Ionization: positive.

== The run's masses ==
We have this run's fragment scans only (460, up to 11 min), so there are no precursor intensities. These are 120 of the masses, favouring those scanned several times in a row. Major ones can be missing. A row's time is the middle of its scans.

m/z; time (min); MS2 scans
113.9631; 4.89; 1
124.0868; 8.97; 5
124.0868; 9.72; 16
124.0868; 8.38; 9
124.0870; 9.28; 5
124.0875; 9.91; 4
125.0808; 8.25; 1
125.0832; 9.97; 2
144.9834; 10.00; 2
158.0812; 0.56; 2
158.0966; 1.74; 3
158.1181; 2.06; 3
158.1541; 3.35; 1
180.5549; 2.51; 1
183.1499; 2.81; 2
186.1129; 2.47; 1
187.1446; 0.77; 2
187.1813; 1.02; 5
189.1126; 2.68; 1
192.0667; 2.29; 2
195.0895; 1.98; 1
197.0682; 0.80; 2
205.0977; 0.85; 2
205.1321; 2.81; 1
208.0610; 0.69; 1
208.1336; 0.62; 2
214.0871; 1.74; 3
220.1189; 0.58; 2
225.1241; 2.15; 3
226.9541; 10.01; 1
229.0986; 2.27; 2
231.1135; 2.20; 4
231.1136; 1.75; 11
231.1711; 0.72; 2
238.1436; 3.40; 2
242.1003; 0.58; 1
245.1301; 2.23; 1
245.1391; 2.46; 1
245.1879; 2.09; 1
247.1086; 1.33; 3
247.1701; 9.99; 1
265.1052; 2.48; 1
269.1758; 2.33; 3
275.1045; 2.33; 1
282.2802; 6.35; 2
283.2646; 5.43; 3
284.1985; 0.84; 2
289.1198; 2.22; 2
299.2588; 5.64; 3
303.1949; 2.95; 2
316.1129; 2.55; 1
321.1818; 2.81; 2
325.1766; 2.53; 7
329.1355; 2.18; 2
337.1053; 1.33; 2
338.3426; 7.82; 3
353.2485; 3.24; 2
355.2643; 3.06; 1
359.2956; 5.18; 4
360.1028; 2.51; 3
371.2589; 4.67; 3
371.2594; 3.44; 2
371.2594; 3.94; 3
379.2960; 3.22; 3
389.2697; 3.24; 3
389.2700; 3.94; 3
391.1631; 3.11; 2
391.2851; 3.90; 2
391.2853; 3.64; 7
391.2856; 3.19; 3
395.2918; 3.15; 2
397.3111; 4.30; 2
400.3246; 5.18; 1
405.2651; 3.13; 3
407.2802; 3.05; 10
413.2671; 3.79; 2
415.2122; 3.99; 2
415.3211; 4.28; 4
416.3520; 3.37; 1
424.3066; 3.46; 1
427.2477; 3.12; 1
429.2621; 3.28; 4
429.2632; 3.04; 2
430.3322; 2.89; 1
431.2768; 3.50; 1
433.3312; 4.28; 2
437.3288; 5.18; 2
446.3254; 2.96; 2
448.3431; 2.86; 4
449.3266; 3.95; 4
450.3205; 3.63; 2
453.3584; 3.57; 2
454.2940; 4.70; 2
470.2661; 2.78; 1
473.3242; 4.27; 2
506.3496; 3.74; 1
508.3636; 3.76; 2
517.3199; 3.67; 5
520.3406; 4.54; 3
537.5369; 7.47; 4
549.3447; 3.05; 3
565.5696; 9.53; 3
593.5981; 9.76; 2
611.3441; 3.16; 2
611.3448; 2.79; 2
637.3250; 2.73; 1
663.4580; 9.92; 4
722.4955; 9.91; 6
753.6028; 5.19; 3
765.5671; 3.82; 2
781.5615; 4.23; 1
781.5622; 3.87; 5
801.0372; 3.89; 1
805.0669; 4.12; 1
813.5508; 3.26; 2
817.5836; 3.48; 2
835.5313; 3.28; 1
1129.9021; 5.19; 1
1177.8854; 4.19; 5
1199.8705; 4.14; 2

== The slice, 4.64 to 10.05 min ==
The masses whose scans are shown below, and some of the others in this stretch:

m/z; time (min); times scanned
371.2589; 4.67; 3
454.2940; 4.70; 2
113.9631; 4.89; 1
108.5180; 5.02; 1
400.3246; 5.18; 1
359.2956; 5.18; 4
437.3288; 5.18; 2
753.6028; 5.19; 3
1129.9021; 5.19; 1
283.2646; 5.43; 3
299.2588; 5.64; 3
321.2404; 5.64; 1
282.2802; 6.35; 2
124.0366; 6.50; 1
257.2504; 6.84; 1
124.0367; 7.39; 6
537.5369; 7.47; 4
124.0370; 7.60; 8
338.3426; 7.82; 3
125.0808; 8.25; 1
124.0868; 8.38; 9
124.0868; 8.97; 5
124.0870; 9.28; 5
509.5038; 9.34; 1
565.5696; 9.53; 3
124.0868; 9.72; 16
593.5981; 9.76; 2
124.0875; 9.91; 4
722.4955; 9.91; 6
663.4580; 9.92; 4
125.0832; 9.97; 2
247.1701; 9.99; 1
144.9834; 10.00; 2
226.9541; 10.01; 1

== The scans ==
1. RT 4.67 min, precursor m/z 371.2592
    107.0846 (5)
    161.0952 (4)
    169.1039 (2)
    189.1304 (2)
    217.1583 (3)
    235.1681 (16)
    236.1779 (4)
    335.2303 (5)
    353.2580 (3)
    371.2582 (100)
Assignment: Best ion formula, uncertain: C24H35O3+.
Peak formulas, by exact mass:
- 371.2582: precursor
- 236.1779: C15H24O2+•
- 235.1681: C15H23O2+
- 217.1583: C15H21O+
- 161.0952: C11H13O+
- 107.0846: C8H11+

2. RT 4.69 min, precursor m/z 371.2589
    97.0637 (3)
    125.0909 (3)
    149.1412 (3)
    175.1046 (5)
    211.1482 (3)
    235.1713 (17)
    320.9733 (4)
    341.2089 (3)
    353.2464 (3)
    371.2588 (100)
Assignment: Composition C24H35O3+; not identified further.

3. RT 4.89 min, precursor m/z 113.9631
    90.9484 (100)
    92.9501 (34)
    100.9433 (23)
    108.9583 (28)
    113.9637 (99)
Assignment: Likely inorganic or metal-containing ion.

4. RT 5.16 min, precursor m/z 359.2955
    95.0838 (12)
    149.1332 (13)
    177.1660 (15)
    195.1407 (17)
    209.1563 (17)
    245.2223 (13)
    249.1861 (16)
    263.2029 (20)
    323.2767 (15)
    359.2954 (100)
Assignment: Composition C24H39O2+; not identified further.

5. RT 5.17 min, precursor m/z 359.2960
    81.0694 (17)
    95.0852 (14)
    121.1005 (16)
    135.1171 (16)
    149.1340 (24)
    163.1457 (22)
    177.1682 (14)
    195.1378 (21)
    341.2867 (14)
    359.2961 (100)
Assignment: Composition C24H39O2+; not identified further.

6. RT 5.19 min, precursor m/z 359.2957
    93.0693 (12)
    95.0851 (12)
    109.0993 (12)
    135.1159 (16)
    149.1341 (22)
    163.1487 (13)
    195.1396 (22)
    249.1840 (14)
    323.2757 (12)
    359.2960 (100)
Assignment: Composition C24H39O2+; not identified further. This scan alone may not settle the call.

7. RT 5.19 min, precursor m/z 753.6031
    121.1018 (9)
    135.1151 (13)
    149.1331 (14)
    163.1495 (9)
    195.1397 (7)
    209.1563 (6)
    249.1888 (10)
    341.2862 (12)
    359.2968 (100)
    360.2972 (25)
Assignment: Composition C48H81O6+; not identified further. This scan alone may not settle the call.

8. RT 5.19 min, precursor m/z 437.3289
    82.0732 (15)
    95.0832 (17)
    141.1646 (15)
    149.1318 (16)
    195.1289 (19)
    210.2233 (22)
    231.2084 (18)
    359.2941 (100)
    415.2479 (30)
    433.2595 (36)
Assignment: Best ion formula, uncertain: C26H45O5+. This scan alone may not settle the call. Much of the strong signal is not assigned to this ion.

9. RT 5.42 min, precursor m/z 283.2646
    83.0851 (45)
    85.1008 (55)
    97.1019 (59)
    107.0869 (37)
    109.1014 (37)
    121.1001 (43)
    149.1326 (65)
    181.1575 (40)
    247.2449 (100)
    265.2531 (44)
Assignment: Best ion formula, uncertain: C18H35O2+.

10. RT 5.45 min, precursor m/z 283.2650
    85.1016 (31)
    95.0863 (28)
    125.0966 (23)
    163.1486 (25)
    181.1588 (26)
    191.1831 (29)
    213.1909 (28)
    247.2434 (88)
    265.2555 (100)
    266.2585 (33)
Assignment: Precursor loses 2 H2O to 247.2434. Fragments with one fitting formula: 125.0966 C8H13O+, 95.0863 C7H11+, 85.1016 C6H13+. No formula scored well. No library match.

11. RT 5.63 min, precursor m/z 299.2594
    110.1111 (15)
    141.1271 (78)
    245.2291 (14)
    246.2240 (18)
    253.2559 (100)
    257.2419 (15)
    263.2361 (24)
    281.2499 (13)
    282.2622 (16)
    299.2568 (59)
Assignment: Best ion formula, uncertain: C18H35O3+.

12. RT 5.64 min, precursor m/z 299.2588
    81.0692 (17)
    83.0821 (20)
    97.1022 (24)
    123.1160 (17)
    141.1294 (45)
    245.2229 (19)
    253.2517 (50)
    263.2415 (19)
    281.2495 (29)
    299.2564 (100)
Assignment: Composition C18H35O3+; not identified further.

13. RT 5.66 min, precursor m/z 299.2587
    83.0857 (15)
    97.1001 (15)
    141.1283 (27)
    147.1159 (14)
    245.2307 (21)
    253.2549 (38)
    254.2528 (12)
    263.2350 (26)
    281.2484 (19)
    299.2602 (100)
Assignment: Precursor loses H2O to 281.2484. Fragments with one fitting formula: 141.1283 C9H17O+, 97.1001 C7H13+, 83.0857 C6H11+. No formula scored well. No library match.

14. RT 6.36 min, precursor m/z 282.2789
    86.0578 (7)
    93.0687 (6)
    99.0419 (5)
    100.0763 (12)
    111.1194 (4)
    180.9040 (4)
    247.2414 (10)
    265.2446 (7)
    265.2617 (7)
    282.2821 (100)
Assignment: Precursor loses H2O + NH3 to 247.2414. Fragments with one fitting formula: 100.0763 C5H10NO+. No formula scored well. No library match.

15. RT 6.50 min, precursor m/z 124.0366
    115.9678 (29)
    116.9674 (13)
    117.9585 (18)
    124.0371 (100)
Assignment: Best ion formula, uncertain: C4H7NNaO2+. This scan alone may not settle the call.

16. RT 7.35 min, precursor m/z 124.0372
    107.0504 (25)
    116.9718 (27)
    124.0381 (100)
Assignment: Best ion formula, uncertain: C4H7NNaO2+. This scan alone may not settle the call.

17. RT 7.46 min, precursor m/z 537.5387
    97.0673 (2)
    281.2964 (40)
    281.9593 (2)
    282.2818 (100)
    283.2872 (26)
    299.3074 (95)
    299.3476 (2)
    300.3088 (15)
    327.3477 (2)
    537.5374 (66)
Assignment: Composition C34H69N2O2+; not identified further. This scan alone may not settle the call.

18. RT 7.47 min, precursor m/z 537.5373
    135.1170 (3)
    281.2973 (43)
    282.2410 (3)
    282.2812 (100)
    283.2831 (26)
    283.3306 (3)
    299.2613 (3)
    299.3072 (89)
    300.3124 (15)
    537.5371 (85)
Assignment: Composition C34H69N2O2+; not identified further. This scan alone may not settle the call.

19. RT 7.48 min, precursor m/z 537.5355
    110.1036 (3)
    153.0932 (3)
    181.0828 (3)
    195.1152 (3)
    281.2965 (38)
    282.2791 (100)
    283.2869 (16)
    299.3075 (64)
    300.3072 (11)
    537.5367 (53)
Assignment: Tentatively N-[2-(hexadecanoylamino)ethyl]hexadecanamide, CCCCCCCCCCCCCCCC(=O)NCCNC(=O)CCCCCCCCCCCCCCC or a related isomer (C34H68N2O2, [M+H]+). Likely class: Fatty Acyls. This scan alone may not settle the call.
Peak formulas, by exact mass:
- 537.5367: precursor
- 282.2791: C18H36NO+
- 281.2965: C18H37N2+

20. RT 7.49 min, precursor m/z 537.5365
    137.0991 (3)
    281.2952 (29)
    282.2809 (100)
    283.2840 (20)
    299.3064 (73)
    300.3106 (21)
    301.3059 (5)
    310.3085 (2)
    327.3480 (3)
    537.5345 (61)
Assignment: Composition C34H69N2O2+; not identified further. This scan alone may not settle the call.

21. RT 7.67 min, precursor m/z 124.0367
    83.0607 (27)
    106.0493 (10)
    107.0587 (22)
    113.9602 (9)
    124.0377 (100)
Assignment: Best ion formula, uncertain: C4H7NNaO2+. This scan alone may not settle the call.

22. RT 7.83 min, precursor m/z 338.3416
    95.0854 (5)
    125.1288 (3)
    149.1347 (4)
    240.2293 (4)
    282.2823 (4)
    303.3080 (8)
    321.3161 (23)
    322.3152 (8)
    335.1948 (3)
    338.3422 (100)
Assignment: Likely formula C22H43NO ([M+H]+, ion C22H44NO+).

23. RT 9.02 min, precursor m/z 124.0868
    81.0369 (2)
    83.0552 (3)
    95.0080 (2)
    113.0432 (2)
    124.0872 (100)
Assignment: Best ion formula, uncertain: C6H10N3+.

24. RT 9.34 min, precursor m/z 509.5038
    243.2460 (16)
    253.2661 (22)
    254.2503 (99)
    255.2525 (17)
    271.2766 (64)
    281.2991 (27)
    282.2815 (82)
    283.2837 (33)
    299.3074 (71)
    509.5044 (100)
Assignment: Composition C32H65N2O2+; not identified further. This scan alone may not settle the call.

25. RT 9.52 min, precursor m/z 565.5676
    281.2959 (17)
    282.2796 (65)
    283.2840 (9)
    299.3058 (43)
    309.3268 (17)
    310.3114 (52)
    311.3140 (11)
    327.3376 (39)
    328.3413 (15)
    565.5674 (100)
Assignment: Likely N-[2-(hexadecanoylamino)ethyl]octadecanamide, CCCCCCCCCCCCCCCCCC(=O)NCCNC(=O)CCCCCCCCCCCCCCC or a close isomer (C36H72N2O2, [M+H]+).
Peak formulas, by exact mass:
- 565.5674: precursor
- 327.3376: C20H43N2O+
- 310.3114: C20H40NO+
- 309.3268: C20H41N2+
- 299.3058: C18H39N2O+
- 282.2796: C18H36NO+
- 281.2959: C18H37N2+

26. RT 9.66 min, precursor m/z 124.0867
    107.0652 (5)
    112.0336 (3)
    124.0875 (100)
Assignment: Composition C6H10N3+; not identified further. This scan alone may not settle the call.

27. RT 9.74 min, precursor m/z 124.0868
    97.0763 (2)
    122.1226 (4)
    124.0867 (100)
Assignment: Best ion formula, uncertain: C6H10N3+. This scan alone may not settle the call.

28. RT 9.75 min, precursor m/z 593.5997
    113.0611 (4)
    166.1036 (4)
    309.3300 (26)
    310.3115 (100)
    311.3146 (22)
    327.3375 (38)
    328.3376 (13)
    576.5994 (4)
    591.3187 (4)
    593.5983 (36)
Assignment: Tentatively CCCCCCCCCCCCCCCCCC(=O)NCCNC(=O)CCCCCCCCCCCCCCCCC or a related isomer (C38H76N2O2, [M+H]+). This scan alone may not settle the call.
Peak formulas, by exact mass:
- 593.5983: precursor
- 327.3375: C20H43N2O+
- 310.3115: C20H40NO+

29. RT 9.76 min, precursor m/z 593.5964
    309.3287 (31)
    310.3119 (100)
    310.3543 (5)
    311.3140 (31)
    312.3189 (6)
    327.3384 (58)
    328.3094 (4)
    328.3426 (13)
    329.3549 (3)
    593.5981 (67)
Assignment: Tentatively CCCCCCCCCCCCCCCCCC(=O)NCCNC(=O)CCCCCCCCCCCCCCCCC or a related isomer (C38H76N2O2, [M+H]+). Likely class: Fatty Acyls. This scan alone may not settle the call.
Peak formulas, by exact mass:
- 593.5981: precursor
- 327.3384: C20H43N2O+
- 310.3119: C20H40NO+

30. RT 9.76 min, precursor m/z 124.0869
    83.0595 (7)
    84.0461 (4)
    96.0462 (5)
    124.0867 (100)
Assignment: Composition C6H10N3+; not identified further.

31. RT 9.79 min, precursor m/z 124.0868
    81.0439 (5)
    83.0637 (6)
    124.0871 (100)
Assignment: Best ion formula, uncertain: C6H10N3+.

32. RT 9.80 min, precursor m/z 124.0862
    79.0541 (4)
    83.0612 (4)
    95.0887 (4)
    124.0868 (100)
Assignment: Composition C6H10N3+; not identified further. This scan alone may not settle the call.

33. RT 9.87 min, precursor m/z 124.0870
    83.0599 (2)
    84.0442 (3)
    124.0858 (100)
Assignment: Composition C6H10N3+; not identified further. This scan alone may not settle the call.

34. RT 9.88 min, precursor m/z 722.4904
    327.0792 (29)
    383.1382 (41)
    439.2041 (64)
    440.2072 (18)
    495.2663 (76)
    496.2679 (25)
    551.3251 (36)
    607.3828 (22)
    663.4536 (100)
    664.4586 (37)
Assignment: Best ion formula, uncertain: C44H69NO5P+.
Peak formulas, by exact mass:
- 663.4536: C42H64O4P+ loss of C2H5NO
- 551.3251: C34H48O4P+
- 495.2663: C30H40O4P+
- 439.2041: C26H32O4P+
- 383.1382: C22H24O4P+

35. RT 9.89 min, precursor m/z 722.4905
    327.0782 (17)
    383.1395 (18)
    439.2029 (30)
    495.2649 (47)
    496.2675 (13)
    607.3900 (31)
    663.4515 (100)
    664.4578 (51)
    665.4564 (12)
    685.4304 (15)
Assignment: Best ion formula, uncertain: C44H69NO5P+.
Peak formulas, by exact mass:
- 665.4564: C41H64NO4P+•
- 664.4578: C42H65O4P+•
- 663.4515: C42H64O4P+ loss of C2H5NO
- 607.3900: C38H56O4P+
- 495.2649: C30H40O4P+
- 439.2029: C26H32O4P+
- 383.1395: C22H24O4P+

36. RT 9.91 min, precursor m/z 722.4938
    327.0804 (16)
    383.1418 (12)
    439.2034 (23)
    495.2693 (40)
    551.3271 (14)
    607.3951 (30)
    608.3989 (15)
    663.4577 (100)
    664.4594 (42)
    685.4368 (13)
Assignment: Best ion formula, uncertain: C44H69NO5P+.

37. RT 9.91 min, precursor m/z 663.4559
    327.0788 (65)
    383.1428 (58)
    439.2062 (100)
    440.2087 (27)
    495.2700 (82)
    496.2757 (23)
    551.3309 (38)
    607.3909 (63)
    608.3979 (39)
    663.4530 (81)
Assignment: Likely Tris(2,4-di-tert-butylphenyl)phosphate, CC(C)(C)c1ccc(OP(=O)(Oc2ccc(C(C)(C)C)cc2C(C)(C)C)Oc2ccc(C(C)(C)C)cc2C(C)(C)C)c(C(C)(C)C)c1 (C42H63O4P, [M+H]+). Likely class: Organic phosphoric acids and derivatives.
Peak formulas, by exact mass:
- 663.4530: precursor
- 608.3979: C38H57O4P+•
- 607.3909: C38H56O4P+ loss of C4H8
- 551.3309: C34H48O4P+
- 383.1428: C22H24O4P+
Structure candidates for C42H63O4P [M+H]+, most likely first:
- Tris(2,4-di-tert-butylphenyl)phosphate, CC(C)(C)c1ccc(OP(=O)(Oc2ccc(C(C)(C)C)cc2C(C)(C)C)Oc2ccc(C(C)(C)C)cc2C(C)(C)C)c(C(C)(C)C)c1 (0.82)
- other (0.18)

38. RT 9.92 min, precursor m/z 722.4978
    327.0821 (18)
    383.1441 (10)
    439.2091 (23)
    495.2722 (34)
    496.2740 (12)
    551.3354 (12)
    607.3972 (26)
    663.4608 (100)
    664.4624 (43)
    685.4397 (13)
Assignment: Best ion formula, uncertain: C44H69NO5P+. Much of the strong signal is not assigned to this ion.

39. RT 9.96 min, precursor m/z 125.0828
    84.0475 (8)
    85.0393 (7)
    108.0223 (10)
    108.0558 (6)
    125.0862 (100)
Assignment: Best ion formula, uncertain: C5H9N4+. This scan alone may not settle the call.

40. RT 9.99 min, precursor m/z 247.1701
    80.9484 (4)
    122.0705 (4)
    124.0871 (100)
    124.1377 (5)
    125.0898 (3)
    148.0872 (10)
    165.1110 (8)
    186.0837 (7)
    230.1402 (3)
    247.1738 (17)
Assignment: Best ion formula, uncertain: C16H23O2+. This scan alone may not settle the call.
Peak formulas, by exact mass:
- 148.0872: C10H12O+•

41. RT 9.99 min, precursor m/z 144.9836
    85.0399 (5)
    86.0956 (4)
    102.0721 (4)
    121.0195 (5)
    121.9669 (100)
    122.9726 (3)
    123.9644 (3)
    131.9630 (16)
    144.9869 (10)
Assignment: Best ion formula, uncertain: C5H2N2NaS+. This spectrum alone may not be enough to confirm it. Much of the strong signal is not assigned to this ion.

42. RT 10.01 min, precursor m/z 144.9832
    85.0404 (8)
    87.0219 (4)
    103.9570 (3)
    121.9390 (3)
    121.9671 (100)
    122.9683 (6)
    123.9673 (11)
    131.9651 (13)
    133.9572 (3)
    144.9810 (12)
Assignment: Likely inorganic or metal-containing ion.

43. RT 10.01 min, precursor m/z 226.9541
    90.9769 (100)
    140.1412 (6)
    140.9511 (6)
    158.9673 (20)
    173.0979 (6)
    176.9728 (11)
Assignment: Likely salt cluster ion.

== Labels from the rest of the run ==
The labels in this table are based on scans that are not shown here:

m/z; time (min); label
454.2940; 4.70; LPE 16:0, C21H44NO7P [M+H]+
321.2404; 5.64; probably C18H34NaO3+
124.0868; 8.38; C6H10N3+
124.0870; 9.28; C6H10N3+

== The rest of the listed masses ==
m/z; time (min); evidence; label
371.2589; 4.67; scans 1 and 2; tentatively C24H35O3+
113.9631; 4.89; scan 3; probably an inorganic or metal-containing ion
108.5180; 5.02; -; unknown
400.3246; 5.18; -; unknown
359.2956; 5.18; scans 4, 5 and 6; probably C24H39O2+
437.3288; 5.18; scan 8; tentatively C26H45O5+ (the spectrum may be mixed)
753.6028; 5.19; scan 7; probably C48H81O6+
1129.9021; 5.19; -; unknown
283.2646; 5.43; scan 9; tentatively C18H35O2+
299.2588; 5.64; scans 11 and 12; tentatively C18H35O3+
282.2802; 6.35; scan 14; unknown
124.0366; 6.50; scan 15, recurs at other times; tentatively C4H7NNaO2+ (perhaps background, or a peak's tail)
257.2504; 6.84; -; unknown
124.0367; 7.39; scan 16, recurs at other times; tentatively C4H7NNaO2+ (perhaps background, or a peak's tail)
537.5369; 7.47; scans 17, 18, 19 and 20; tentatively N-[2-(hexadecanoylamino)ethyl]hexadecanamide or an isomer, C34H68N2O2 [M+H]+, usually a lab contaminant
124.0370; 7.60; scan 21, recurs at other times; tentatively C4H7NNaO2+ (perhaps background, or a peak's tail)
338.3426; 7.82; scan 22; probably C22H43NO [M+H]+
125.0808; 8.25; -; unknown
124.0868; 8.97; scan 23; tentatively C6H10N3+
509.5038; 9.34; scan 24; probably C32H65N2O2+
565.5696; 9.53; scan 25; likely N-[2-(hexadecanoylamino)ethyl]octadecanamide or an isomer, C36H72N2O2 [M+H]+, usually a lab contaminant
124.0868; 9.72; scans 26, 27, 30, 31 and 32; probably C6H10N3+
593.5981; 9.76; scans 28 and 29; tentatively CCCCCCCCCCCCCCCCCC(=O)NCCNC(=O)CCCCCCCCCCCCCCCCC or an isomer, C38H76N2O2 [M+H]+, usually a lab contaminant
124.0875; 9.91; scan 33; probably C6H10N3+
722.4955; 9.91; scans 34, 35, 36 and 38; tentatively C44H69NO5P+
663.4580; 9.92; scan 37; likely Tris(2,4-di-tert-butylphenyl)phosphate, C42H63O4P [M+H]+, usually a lab contaminant
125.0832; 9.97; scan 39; tentatively C5H9N4+
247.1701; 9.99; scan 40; tentatively C16H23O2+
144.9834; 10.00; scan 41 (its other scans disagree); tentatively C5H2N2NaS+ (the spectrum may be mixed)
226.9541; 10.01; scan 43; probably a salt cluster ion